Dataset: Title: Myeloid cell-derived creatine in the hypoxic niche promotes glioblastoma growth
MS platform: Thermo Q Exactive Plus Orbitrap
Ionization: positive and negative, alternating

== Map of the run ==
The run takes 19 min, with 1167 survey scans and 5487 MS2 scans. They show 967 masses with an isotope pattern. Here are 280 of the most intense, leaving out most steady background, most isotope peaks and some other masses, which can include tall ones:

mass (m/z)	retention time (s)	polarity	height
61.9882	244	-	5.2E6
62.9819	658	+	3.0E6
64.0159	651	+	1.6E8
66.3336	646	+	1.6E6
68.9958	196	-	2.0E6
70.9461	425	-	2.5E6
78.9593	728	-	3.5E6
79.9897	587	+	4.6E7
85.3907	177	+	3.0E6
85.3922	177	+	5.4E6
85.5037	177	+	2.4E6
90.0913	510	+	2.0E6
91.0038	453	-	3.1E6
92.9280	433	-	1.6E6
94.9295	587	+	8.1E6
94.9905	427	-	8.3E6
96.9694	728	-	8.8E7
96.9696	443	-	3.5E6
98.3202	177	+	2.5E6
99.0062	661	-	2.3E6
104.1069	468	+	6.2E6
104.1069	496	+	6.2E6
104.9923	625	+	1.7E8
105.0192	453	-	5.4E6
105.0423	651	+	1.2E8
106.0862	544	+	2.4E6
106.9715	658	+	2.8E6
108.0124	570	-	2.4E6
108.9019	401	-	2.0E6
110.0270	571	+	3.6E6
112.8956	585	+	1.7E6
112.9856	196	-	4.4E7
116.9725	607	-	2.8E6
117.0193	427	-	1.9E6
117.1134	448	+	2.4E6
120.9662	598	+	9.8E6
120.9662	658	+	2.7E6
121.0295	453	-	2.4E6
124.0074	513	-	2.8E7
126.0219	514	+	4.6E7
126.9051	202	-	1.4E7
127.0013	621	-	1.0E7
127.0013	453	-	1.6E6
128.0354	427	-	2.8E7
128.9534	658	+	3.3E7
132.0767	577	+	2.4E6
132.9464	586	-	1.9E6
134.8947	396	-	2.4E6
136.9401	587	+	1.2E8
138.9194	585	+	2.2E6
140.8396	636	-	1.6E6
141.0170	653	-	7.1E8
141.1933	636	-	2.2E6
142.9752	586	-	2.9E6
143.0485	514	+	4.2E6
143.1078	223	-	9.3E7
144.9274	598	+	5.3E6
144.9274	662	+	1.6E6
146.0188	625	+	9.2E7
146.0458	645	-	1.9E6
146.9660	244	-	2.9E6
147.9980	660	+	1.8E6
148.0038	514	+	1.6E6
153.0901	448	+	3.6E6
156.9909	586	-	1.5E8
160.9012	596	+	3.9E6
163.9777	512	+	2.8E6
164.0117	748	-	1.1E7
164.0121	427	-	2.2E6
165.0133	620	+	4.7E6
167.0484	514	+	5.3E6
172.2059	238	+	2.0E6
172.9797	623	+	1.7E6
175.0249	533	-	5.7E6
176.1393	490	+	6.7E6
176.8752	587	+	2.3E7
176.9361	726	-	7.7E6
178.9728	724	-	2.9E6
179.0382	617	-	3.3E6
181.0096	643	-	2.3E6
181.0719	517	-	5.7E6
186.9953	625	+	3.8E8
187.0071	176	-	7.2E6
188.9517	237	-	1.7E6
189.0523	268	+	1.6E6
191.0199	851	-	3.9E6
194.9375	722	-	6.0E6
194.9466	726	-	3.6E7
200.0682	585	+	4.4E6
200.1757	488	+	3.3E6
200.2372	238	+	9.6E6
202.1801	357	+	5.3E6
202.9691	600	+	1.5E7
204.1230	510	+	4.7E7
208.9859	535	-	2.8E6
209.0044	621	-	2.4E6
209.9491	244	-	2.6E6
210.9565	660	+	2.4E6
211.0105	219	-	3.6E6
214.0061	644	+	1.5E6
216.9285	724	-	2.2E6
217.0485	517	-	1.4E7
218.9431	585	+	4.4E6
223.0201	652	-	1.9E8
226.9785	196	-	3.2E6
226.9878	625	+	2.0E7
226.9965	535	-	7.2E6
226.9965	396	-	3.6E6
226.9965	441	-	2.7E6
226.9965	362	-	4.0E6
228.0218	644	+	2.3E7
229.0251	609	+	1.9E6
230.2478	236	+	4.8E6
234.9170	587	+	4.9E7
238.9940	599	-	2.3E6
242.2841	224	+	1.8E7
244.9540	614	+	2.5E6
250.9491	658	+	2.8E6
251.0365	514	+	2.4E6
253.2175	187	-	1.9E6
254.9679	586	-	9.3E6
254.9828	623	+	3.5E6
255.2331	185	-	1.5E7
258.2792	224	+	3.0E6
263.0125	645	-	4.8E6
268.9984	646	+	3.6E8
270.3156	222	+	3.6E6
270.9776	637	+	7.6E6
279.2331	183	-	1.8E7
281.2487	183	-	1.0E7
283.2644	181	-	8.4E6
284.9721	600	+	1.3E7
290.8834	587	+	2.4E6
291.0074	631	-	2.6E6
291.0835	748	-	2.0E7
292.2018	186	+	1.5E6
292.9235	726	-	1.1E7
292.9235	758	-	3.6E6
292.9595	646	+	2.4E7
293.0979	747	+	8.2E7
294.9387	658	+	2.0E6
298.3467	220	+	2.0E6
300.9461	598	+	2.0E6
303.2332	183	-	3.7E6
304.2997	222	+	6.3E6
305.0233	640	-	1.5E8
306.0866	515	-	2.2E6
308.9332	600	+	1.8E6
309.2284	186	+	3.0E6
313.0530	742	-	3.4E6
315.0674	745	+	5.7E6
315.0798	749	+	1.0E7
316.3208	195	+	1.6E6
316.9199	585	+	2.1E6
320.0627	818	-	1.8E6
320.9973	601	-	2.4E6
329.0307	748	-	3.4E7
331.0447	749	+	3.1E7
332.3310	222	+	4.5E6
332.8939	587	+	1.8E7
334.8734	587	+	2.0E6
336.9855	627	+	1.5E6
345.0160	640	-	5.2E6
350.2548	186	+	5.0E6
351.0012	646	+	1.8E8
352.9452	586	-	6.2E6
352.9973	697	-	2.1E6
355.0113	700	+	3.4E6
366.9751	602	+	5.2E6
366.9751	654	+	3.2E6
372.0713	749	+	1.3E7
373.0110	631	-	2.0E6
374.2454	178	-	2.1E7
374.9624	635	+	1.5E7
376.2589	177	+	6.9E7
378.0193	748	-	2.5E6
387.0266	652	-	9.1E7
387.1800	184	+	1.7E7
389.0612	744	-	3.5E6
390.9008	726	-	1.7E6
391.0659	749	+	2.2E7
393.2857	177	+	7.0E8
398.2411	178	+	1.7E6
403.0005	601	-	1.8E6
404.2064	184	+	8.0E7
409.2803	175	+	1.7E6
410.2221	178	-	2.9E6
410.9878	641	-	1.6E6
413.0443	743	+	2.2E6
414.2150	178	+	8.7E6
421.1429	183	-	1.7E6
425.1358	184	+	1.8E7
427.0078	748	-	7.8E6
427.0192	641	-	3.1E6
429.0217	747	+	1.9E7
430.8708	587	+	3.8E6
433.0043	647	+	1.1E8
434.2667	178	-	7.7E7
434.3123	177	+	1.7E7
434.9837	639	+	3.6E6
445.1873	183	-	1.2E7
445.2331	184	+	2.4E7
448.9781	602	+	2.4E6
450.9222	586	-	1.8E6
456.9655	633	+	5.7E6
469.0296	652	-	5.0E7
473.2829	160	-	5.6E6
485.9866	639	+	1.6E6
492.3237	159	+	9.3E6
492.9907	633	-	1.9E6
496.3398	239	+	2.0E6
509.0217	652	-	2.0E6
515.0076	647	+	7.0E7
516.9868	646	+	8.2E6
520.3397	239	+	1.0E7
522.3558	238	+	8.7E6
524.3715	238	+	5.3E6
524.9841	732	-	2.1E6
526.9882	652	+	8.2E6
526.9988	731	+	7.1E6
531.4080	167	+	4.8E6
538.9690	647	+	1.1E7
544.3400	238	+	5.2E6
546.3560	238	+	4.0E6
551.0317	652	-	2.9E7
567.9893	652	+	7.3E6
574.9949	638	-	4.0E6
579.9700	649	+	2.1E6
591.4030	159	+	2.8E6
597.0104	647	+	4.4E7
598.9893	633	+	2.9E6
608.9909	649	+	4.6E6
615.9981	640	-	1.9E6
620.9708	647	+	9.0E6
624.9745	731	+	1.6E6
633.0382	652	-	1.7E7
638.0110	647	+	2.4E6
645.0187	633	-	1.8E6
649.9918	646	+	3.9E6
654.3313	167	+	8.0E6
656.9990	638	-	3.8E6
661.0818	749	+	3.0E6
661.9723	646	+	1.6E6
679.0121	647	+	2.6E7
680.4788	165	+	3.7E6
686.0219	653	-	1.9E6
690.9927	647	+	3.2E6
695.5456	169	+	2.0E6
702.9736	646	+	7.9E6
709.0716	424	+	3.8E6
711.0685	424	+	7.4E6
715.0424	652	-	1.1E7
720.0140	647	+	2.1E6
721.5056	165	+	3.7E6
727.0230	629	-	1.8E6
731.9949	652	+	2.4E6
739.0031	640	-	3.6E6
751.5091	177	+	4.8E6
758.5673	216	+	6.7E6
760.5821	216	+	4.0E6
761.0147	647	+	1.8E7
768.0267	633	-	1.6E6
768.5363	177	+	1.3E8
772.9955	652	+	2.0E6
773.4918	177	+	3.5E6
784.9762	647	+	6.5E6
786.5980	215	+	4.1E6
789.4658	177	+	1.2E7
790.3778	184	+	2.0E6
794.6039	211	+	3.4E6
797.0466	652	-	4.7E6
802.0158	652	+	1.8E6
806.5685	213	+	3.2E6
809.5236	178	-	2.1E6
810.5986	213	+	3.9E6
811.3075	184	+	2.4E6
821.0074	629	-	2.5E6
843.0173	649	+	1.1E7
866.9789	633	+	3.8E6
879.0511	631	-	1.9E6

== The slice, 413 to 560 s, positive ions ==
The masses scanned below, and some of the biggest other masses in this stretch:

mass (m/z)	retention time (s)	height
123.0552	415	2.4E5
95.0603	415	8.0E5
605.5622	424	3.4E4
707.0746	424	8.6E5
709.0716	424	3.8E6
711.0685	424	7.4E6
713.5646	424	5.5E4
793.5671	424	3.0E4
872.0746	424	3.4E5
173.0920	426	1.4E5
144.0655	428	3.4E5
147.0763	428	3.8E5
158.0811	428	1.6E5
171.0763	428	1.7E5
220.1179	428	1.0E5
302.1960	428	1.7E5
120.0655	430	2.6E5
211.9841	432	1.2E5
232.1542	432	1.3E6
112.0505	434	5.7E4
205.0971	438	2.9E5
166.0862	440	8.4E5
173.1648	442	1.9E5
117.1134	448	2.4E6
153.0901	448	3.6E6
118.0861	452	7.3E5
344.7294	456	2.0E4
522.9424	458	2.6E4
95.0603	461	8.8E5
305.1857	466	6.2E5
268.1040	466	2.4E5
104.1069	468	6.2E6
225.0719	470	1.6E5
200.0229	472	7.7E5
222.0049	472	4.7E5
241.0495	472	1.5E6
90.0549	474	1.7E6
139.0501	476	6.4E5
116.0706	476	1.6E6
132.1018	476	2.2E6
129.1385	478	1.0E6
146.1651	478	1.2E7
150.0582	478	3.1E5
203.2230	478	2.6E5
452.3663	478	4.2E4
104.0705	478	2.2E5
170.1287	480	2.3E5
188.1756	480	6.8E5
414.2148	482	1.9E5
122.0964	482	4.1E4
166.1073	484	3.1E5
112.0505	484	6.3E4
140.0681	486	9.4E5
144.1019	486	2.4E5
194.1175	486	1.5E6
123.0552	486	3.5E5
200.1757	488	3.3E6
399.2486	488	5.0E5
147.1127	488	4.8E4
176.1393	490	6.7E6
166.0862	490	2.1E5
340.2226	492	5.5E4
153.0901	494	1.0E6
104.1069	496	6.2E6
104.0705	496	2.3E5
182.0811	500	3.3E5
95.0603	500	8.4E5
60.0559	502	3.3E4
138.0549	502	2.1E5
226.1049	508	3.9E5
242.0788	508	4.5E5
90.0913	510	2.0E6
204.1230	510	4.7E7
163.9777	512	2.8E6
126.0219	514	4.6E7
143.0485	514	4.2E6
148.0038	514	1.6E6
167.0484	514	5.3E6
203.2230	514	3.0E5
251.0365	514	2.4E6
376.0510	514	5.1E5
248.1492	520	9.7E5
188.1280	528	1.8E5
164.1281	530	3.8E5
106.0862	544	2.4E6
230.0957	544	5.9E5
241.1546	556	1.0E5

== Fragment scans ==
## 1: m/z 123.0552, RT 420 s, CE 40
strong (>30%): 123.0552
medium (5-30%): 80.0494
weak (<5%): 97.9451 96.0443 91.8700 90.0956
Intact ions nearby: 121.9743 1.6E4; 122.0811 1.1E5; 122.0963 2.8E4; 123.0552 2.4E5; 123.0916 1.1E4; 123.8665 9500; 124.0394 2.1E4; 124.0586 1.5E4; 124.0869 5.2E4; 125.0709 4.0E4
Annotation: Ion C6H7N2O+, likely [M+H]+ of C6H6N2O; structure open. (p = 0.96)

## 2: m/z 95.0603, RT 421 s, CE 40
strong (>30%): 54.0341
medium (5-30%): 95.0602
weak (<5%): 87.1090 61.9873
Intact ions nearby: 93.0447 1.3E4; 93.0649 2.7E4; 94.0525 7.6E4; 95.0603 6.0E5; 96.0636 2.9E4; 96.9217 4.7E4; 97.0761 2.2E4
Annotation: Ion formula C5H7N2+; adduct and structure open. (p = 0.99)

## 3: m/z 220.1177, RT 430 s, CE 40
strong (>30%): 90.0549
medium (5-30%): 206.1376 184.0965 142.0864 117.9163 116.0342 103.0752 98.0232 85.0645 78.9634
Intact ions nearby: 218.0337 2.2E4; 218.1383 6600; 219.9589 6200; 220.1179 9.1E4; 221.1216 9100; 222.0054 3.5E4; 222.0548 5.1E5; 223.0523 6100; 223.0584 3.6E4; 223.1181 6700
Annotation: [M+H]+ of C9H17NO5. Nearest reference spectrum pantothenic acid, CC(C)(CO)C(O)C(=O)NCCC(=O)O; the fit is partial, so an isomer is as likely.

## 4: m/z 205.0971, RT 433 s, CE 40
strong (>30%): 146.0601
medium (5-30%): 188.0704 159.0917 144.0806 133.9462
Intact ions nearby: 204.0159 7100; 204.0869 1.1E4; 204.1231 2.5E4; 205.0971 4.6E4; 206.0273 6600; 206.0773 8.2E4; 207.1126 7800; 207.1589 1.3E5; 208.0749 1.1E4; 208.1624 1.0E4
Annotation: Ion C11H13N2O2+, likely [M+H]+ of C11H12N2O2; structure open. (p = 1.00) Class: Indoles and derivatives.

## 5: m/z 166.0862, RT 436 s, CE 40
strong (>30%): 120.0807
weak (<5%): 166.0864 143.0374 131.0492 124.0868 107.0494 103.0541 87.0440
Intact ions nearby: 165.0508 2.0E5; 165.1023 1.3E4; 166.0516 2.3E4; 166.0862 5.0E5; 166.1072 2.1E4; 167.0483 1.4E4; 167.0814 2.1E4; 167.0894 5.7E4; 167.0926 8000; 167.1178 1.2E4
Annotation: Best structure, with high confidence: Phenylalanine, NC(Cc1ccccc1)C(=O)O (C9H11NO2, [M+H]+). (p = 0.94). Class: Carboxylic acids and derivatives.
Chance of each structure for C9H11NO2 [M+H]+: 0.94 Phenylalanine, NC(Cc1ccccc1)C(=O)O; 0.06 other

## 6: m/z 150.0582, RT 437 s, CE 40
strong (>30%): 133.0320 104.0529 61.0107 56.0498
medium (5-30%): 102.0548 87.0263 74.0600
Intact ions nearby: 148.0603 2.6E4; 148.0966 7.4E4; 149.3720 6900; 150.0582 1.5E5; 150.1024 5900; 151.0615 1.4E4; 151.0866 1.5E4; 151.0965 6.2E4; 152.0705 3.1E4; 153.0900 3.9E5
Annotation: Level 2: Methionine | C5H11NO2S | [M+H]+ | CSCCC(N)C(=O)O. Belongs to Organic acids and derivatives > Carboxylic acids and derivatives.

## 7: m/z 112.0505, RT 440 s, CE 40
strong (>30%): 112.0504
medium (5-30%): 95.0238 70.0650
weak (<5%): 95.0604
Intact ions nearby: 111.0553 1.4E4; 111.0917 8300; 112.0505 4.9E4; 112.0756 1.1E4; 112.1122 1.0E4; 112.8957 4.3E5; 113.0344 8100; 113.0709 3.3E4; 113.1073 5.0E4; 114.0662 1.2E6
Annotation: Ion C4H6N3O+, likely [M+H]+ of C4H5N3O; structure open. (p = 0.90).
Chance of each structure for C4H5N3O [M+H]+: 0.30 Cytosine, N=c1ccnc(O)[nH]1; 0.70 other

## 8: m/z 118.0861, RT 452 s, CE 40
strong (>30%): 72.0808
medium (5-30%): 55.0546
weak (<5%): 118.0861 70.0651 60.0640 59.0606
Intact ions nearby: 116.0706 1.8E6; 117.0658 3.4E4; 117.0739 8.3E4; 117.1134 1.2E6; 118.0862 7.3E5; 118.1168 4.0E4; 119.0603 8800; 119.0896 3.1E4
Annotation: Ion formula C5H12NO2+; adduct and structure open. (p = 1.00) Class: Carboxylic acids and derivatives.

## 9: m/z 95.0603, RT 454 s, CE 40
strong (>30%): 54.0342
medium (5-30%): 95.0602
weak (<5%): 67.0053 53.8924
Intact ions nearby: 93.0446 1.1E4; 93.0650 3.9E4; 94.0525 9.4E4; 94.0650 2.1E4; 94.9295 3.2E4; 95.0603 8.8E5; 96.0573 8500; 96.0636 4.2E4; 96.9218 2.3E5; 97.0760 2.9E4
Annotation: Ion formula C5H7N2+; adduct and structure open. (p = 0.99)

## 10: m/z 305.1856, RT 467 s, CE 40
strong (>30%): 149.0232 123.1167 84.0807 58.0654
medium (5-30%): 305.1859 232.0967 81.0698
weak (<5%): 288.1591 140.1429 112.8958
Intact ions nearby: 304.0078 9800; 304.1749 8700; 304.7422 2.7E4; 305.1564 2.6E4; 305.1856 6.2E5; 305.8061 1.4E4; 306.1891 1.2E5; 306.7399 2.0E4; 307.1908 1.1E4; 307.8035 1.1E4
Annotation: Ion C17H25N2O3+, likely [M+H]+ of C17H24N2O3; structure open. (p = 0.93).
Chance of each structure for C17H24N2O3 [M+H]+: 0.07 CC1(C)CC(NC(=O)c2ccccc2C(=O)O)CC(C)(C)N1; 0.04 CC1(C)CC(NC(=O)c2ccc3c(c2)OCO3)CC(C)(C)N1; 0.89 other

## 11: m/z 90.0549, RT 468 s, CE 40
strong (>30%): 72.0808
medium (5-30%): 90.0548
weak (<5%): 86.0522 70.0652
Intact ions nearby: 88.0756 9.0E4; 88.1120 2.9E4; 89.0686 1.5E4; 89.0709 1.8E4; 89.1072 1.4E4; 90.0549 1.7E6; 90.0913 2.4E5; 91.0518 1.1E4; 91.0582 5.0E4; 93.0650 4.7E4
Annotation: Ion formula C3H8NO2+; adduct and structure open. Much of the strong signal is not assigned to this ion.

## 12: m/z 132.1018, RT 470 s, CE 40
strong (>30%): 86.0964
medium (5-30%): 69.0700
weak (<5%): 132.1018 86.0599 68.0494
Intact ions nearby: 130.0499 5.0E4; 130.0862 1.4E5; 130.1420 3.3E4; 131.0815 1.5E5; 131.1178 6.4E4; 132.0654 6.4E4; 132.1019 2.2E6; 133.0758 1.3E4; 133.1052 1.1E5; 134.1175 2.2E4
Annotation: Tentatively Isoleucine, CCC(C)C(N)C(=O)O or a related isomer (C6H13NO2, [M+H]+). (p = 0.53) Class: Carboxylic acids and derivatives.

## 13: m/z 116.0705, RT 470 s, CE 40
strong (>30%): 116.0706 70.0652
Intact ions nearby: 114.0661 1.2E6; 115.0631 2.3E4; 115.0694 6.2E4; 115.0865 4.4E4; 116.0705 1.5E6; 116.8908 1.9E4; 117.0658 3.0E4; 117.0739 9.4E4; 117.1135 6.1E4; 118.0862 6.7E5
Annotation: Ion C5H10NO2+, likely [M+H]+ of C5H9NO2; structure open. A better scan would help confirm this. (p = 0.80).
Chance of each structure for C5H9NO2 [M+H]+: 0.32 Proline, O=C(O)C1CCCN1; 0.68 other

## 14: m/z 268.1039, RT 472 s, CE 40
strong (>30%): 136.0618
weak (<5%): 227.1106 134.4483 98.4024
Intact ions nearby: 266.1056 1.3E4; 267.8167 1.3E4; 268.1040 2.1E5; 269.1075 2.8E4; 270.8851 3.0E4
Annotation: Ion formula C10H14N5O4+; adduct and structure open. (p = 0.98).
Chance of each structure for C10H13N5O4 [M+H]+: 0.14 2-(hydroxymethyl)-5-(2-imino-1H-purin-9-yl)oxolane-3,4-diol, N=c1nc2c(c[nH]1)ncn2C1OC(CO)C(O)C1O; 0.07 Adenosine, Nc1ncnc2c1ncn2C1OC(CO)C(O)C1O; 0.04 2-(6-aminopurin-9-yl)oxane-3,4,5-triol, Nc1ncnc2c1ncn2C1OCC(O)C(O)C1O; 0.04 Nc1nncc2c1ncn2C1OC(CO)C(O)C1O; 0.71 other

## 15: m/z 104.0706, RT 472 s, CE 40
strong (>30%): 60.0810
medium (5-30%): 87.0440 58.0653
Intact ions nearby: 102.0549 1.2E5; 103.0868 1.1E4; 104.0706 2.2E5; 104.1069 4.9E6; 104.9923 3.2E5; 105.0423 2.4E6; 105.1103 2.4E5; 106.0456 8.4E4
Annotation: Ion C4H10NO2+, likely [M+H]+ of C4H9NO2; structure open. (p = 0.87) The spectrum may be mixed.
Chance of each structure: 0.14 2-aminobutyric acid, CCC(N)C(=O)O as [M+H]+; 0.03 gamma-Aminobutyric acid, NCCCC(=O)O as [M+H]+; 0.03 carboxy(trimethyl)azanium, C[N+](C)(C)C(=O)O as [M]+; 0.80 other

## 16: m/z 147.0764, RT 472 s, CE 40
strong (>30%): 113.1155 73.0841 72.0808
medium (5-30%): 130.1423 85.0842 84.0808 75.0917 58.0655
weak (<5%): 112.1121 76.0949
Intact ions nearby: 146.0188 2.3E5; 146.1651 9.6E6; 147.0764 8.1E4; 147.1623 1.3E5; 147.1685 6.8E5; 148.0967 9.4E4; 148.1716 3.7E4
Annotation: Ion formula C5H11N2O3+; adduct and structure open. Much of the strong signal is not assigned to this ion. The spectrum may be mixed.

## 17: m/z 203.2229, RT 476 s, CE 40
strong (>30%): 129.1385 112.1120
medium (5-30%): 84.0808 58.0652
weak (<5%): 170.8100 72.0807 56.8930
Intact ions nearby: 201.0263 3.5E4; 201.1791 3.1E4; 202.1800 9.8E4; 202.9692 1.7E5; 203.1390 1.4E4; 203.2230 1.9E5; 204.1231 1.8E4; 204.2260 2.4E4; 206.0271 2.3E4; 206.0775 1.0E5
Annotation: Ion formula C10H27N4+; adduct and structure open. Much of the strong signal is not assigned to this ion.

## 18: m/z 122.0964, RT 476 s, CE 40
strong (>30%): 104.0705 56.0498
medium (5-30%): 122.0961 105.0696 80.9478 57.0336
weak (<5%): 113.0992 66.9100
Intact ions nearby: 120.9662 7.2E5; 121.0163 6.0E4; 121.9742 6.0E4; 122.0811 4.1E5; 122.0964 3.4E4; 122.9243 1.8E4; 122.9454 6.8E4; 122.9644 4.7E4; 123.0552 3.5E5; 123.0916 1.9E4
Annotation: Ion formula C8H12N+; adduct and structure open. The spectrum may be mixed.

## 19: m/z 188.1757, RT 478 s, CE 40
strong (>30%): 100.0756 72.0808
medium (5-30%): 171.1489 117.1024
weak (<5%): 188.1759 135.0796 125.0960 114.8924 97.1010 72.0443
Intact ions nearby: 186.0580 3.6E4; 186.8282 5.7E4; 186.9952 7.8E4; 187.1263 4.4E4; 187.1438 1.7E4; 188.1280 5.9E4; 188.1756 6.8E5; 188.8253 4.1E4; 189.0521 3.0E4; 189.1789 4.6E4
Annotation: [M+H]+ of C9H21N3O; probably N8-Acetylspermidine, CC(=O)NCCCCNCCCN or a near isomer. (p = 0.71) Class: Carboximidic acids and derivatives.

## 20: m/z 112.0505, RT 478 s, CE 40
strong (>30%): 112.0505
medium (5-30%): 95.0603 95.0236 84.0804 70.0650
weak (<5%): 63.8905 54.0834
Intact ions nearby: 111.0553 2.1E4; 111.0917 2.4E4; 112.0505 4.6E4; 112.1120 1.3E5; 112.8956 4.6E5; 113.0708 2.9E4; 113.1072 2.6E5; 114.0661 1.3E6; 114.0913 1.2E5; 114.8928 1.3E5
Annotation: Ion formula C4H6N3O+; adduct and structure open. A better scan would help confirm this. The spectrum may be mixed.

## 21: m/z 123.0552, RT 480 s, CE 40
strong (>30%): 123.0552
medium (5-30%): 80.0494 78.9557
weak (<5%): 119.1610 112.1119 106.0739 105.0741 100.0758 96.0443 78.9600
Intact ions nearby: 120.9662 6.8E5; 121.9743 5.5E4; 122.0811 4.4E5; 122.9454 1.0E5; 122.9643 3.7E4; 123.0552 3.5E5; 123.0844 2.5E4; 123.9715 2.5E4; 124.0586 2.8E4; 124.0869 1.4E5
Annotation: Tentatively Nicotinamide, NC(=O)c1cccnc1 or a related isomer (C6H6N2O, [M+H]+).

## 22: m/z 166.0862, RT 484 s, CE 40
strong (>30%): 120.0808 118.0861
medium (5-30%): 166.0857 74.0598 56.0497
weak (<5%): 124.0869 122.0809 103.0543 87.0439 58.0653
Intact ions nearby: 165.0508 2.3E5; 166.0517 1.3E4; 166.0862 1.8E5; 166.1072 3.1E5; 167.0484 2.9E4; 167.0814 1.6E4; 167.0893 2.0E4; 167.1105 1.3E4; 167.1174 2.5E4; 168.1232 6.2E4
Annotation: [M+H]+ of C9H11NO2, probably Phenylalanine, NC(Cc1ccccc1)C(=O)O. (p = 0.87) Class: Carboxylic acids and derivatives. The spectrum may be mixed.
Chance of each structure for C9H11NO2 [M+H]+: 0.87 Phenylalanine, NC(Cc1ccccc1)C(=O)O; 0.13 other

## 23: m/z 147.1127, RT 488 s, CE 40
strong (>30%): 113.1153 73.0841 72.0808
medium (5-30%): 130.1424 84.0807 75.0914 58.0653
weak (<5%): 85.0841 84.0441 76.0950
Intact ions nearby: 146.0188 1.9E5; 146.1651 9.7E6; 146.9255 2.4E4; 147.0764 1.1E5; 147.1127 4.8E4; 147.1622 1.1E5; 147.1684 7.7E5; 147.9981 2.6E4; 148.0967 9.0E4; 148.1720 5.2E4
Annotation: Ion formula C6H15N2O2+; adduct and structure open. Much of the strong signal is not assigned to this ion. The spectrum may be mixed.

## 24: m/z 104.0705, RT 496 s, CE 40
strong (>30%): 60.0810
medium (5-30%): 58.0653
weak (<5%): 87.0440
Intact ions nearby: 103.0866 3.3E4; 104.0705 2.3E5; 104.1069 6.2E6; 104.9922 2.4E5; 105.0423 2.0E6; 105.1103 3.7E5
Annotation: Ion C4H10NO2+, likely [M+H]+ of C4H9NO2; structure open. (p = 0.87) The spectrum may be mixed.
Chance of each structure: 0.14 2-aminobutyric acid, CCC(N)C(=O)O as [M+H]+; 0.03 gamma-Aminobutyric acid, NCCCC(=O)O as [M+H]+; 0.03 carboxy(trimethyl)azanium, C[N+](C)(C)C(=O)O as [M]+; 0.80 other

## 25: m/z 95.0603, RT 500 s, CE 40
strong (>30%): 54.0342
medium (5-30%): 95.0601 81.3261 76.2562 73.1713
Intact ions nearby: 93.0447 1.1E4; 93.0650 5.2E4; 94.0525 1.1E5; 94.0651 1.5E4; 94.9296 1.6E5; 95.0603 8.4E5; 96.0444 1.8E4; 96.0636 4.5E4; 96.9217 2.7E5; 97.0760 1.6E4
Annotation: Ion formula C5H7N2+; adduct and structure open. Another ion of the same compound would help confirm this. (p = 0.93)

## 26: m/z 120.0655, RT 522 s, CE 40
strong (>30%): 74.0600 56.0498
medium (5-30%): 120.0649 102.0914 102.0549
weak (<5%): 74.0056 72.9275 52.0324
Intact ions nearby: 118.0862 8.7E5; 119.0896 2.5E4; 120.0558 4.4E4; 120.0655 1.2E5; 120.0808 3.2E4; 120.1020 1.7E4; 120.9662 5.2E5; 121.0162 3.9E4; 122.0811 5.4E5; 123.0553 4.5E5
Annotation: Ion C4H10NO3+, likely [M+H]+ of C4H9NO3; structure open. (p = 0.99). Class: Carboxylic acids and derivatives.
Chance of each structure for C4H9NO3 [M+H]+: 0.16 threonine, CC(O)C(N)C(=O)O; 0.84 other

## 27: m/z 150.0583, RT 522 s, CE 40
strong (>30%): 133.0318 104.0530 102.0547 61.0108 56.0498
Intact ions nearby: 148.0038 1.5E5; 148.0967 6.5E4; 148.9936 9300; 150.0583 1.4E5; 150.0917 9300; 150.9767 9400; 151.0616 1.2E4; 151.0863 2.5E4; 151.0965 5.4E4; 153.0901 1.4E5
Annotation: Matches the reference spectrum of Methionine. Formula C5H11NO2S, ion [M+H]+, structure CSCCC(N)C(=O)O. Class: Carboxylic acids and derivatives.

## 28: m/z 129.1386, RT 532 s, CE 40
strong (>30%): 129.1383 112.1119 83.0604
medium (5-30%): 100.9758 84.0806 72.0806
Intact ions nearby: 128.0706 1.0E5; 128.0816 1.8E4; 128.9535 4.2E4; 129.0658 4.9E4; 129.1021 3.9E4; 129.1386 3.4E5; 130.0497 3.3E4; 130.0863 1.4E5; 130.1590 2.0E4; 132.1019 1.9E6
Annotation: Ion C7H17N2+, likely [M+H]+ of C7H16N2; structure open. (p = 0.89)

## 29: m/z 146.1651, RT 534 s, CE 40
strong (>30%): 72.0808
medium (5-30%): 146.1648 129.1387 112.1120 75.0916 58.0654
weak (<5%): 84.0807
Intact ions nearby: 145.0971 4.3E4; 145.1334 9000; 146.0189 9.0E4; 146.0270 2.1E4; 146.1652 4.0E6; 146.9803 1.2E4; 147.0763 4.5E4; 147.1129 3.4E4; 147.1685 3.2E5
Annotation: C7H19N3, seen as [M+H]+. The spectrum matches spermidine, NCCCCNCCCN (MSI level 2).

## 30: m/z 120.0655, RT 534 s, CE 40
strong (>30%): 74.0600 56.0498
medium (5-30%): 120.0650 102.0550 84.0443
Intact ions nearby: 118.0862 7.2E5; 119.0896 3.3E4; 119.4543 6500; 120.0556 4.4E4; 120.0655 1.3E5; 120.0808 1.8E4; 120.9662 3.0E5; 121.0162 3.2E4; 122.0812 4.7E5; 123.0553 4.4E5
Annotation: Ion C4H10NO3+, likely [M+H]+ of C4H9NO3; structure open. (p = 1.00). Class: Carboxylic acids and derivatives.
Chance of each structure for C4H9NO3 [M+H]+: 0.16 threonine, CC(O)C(N)C(=O)O; 0.84 other

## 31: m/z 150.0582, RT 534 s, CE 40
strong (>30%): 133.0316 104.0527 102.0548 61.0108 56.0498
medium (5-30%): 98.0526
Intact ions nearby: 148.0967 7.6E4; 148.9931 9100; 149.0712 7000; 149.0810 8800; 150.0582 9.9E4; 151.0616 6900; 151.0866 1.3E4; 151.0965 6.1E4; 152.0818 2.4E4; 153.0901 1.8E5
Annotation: C5H11NO2S, seen as [M+H]+. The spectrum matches Methionine, CSCCC(N)C(=O)O (MSI level 2). Class: Organic acids and derivatives / Carboxylic acids and derivatives.

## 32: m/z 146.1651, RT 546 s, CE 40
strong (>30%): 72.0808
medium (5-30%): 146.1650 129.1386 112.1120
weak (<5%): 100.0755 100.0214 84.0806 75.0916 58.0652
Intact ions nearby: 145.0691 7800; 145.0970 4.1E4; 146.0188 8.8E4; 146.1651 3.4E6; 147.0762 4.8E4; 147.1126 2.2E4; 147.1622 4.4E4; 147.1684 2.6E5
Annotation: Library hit: spermidine; C7H19N3; [M+H]+; NCCCCNCCCN.

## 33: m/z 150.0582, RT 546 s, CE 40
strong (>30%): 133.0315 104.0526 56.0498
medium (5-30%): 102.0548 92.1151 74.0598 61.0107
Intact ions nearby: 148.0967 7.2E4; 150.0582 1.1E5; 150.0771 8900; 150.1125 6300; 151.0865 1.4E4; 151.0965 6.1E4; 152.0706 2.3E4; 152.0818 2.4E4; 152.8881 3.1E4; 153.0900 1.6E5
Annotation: Neutral formula C5H11NO2S ([M+H]+); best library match Methionine, SMILES CSCCC(N)C(=O)O. Stereochemistry is not determined. Compound class: Carboxylic acids and derivatives.

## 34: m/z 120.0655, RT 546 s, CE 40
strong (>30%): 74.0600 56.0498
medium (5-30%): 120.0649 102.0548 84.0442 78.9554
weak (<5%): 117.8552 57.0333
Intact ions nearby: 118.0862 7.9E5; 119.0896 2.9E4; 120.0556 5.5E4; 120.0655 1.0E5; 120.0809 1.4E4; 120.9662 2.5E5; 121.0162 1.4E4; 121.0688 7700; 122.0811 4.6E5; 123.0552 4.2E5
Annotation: Ion C4H10NO3+, likely [M+H]+ of C4H9NO3; structure open. (p = 1.00). Class: Carboxylic acids and derivatives.
Chance of each structure for C4H9NO3 [M+H]+: 0.16 threonine, CC(O)C(N)C(=O)O; 0.84 other

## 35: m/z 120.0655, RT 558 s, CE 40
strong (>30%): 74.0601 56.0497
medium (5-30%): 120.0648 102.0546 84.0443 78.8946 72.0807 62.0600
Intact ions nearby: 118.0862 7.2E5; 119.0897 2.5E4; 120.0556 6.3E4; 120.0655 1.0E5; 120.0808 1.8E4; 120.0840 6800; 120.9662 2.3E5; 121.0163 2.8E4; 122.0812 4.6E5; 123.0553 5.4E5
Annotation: Ion C4H10NO3+, likely [M+H]+ of C4H9NO3; structure open. (p = 1.00).
Chance of each structure for C4H9NO3 [M+H]+: 0.16 threonine, CC(O)C(N)C(=O)O; 0.84 other

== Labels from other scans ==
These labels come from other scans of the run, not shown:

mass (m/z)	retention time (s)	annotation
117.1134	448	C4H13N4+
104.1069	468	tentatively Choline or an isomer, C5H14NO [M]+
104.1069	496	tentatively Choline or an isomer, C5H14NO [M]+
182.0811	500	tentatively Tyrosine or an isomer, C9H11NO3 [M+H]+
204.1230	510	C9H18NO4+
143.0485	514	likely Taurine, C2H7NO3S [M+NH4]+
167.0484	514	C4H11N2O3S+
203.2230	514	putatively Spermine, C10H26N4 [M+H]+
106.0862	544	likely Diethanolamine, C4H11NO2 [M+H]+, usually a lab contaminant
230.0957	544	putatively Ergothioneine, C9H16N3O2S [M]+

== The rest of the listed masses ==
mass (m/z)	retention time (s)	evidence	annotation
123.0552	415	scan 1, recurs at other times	probably C6H6N2O [M+H]+ (perhaps background, or a peak's tail)
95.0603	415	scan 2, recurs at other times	C5H7N2+ (perhaps background, or a peak's tail)
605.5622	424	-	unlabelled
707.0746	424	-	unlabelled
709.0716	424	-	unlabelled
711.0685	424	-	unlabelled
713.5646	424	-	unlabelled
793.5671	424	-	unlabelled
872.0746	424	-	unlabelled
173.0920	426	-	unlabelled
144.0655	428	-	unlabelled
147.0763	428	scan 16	probably C5H11N2O3+ (the spectrum may be mixed)
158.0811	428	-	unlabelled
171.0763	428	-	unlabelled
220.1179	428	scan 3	tentatively pantothenic acid or an isomer, C9H17NO5 [M+H]+
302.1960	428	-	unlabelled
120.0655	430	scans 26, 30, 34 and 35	probably C4H9NO3 [M+H]+
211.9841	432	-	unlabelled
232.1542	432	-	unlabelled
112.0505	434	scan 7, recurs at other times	probably C4H5N3O [M+H]+ (perhaps background, or a peak's tail)
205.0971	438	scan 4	probably C11H12N2O2 [M+H]+
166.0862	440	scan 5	Phenylalanine, C9H11NO2 [M+H]+
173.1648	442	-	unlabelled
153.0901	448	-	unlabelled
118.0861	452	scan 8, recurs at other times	C5H12NO2+ (perhaps background, or a peak's tail)
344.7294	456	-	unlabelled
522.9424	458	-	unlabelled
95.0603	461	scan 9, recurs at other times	C5H7N2+ (perhaps background, or a peak's tail)
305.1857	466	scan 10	probably C17H24N2O3 [M+H]+
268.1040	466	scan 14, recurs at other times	C10H14N5O4+ (perhaps background, or a peak's tail)
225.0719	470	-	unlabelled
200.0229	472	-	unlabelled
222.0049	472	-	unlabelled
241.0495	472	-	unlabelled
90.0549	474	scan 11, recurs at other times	probably C3H8NO2+ (the spectrum may be mixed) (perhaps background, or a peak's tail)
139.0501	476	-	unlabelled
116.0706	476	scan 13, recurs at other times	probably C5H9NO2 [M+H]+ (perhaps background, or a peak's tail)
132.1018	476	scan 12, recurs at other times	tentatively Isoleucine or an isomer, C6H13NO2 [M+H]+ (perhaps background, or a peak's tail)
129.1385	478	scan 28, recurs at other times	probably C7H16N2 [M+H]+ (perhaps background, or a peak's tail)
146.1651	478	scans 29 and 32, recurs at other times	putatively spermidine, C7H19N3 [M+H]+ (perhaps background, or a peak's tail)
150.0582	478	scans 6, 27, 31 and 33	putatively Methionine, C5H11NO2S [M+H]+
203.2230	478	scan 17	probably C10H27N4+ (the spectrum may be mixed)
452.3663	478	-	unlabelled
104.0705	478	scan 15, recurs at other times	probably C4H9NO2 [M+H]+ (the spectrum may be mixed) (perhaps background, or a peak's tail)
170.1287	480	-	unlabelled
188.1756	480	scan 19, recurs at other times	likely N8-Acetylspermidine or an isomer, C9H21N3O [M+H]+ (perhaps background, or a peak's tail)
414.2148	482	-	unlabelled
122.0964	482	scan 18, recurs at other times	probably C8H12N+ (the spectrum may be mixed) (perhaps background, or a peak's tail)
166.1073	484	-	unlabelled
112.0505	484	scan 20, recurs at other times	probably C4H6N3O+ (the spectrum may be mixed) (perhaps background, or a peak's tail)
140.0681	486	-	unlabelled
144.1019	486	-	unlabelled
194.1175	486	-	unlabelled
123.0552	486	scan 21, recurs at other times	tentatively Nicotinamide or an isomer, C6H6N2O [M+H]+ (perhaps background, or a peak's tail)
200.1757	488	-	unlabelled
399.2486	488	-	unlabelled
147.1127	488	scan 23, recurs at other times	probably C6H15N2O2+ (the spectrum may be mixed) (perhaps background, or a peak's tail)
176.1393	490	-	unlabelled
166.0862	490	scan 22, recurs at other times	likely Phenylalanine, C9H11NO2 [M+H]+ (the spectrum may be mixed) (perhaps background, or a peak's tail)
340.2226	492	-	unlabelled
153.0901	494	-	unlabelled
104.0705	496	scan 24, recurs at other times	probably C4H9NO2 [M+H]+ (the spectrum may be mixed) (perhaps background, or a peak's tail)
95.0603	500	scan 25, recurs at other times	probably C5H7N2+ (perhaps background, or a peak's tail)
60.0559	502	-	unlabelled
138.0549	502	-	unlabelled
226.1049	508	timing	probably [M+Na]+ of the molecule that gives 204.1230 (C9H17NO4)
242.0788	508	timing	probably [M+K]+ of the molecule that gives 204.1230 (C9H17NO4)
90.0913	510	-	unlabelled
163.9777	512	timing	probably [M+K]+ of the molecule that gives 143.0485 (likely Taurine)
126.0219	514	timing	probably [M+H]+ of the molecule that gives 143.0485 (likely Taurine)
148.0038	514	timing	probably [M+Na]+ of the molecule that gives 143.0485 (likely Taurine)
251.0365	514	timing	probably [2M+H]+ of the molecule that gives 143.0485 (likely Taurine)
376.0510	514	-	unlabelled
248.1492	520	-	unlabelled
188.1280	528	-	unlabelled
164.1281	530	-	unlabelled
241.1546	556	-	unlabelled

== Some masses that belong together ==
- At 510 s, 3 masses probably come from one molecule, C9H17NO4: 204.1230 [M+H]+, 226.1049 [M+Na]+ and 242.0788 [M+K]+.
- At 514 s, 5 masses probably come from one molecule, likely Taurine (C2H7NO3S): 143.0485 [M+NH4]+, 126.0219 [M+H]+, 148.0038 [M+Na]+, 163.9777 [M+K]+ and 251.0365 [2M+H]+.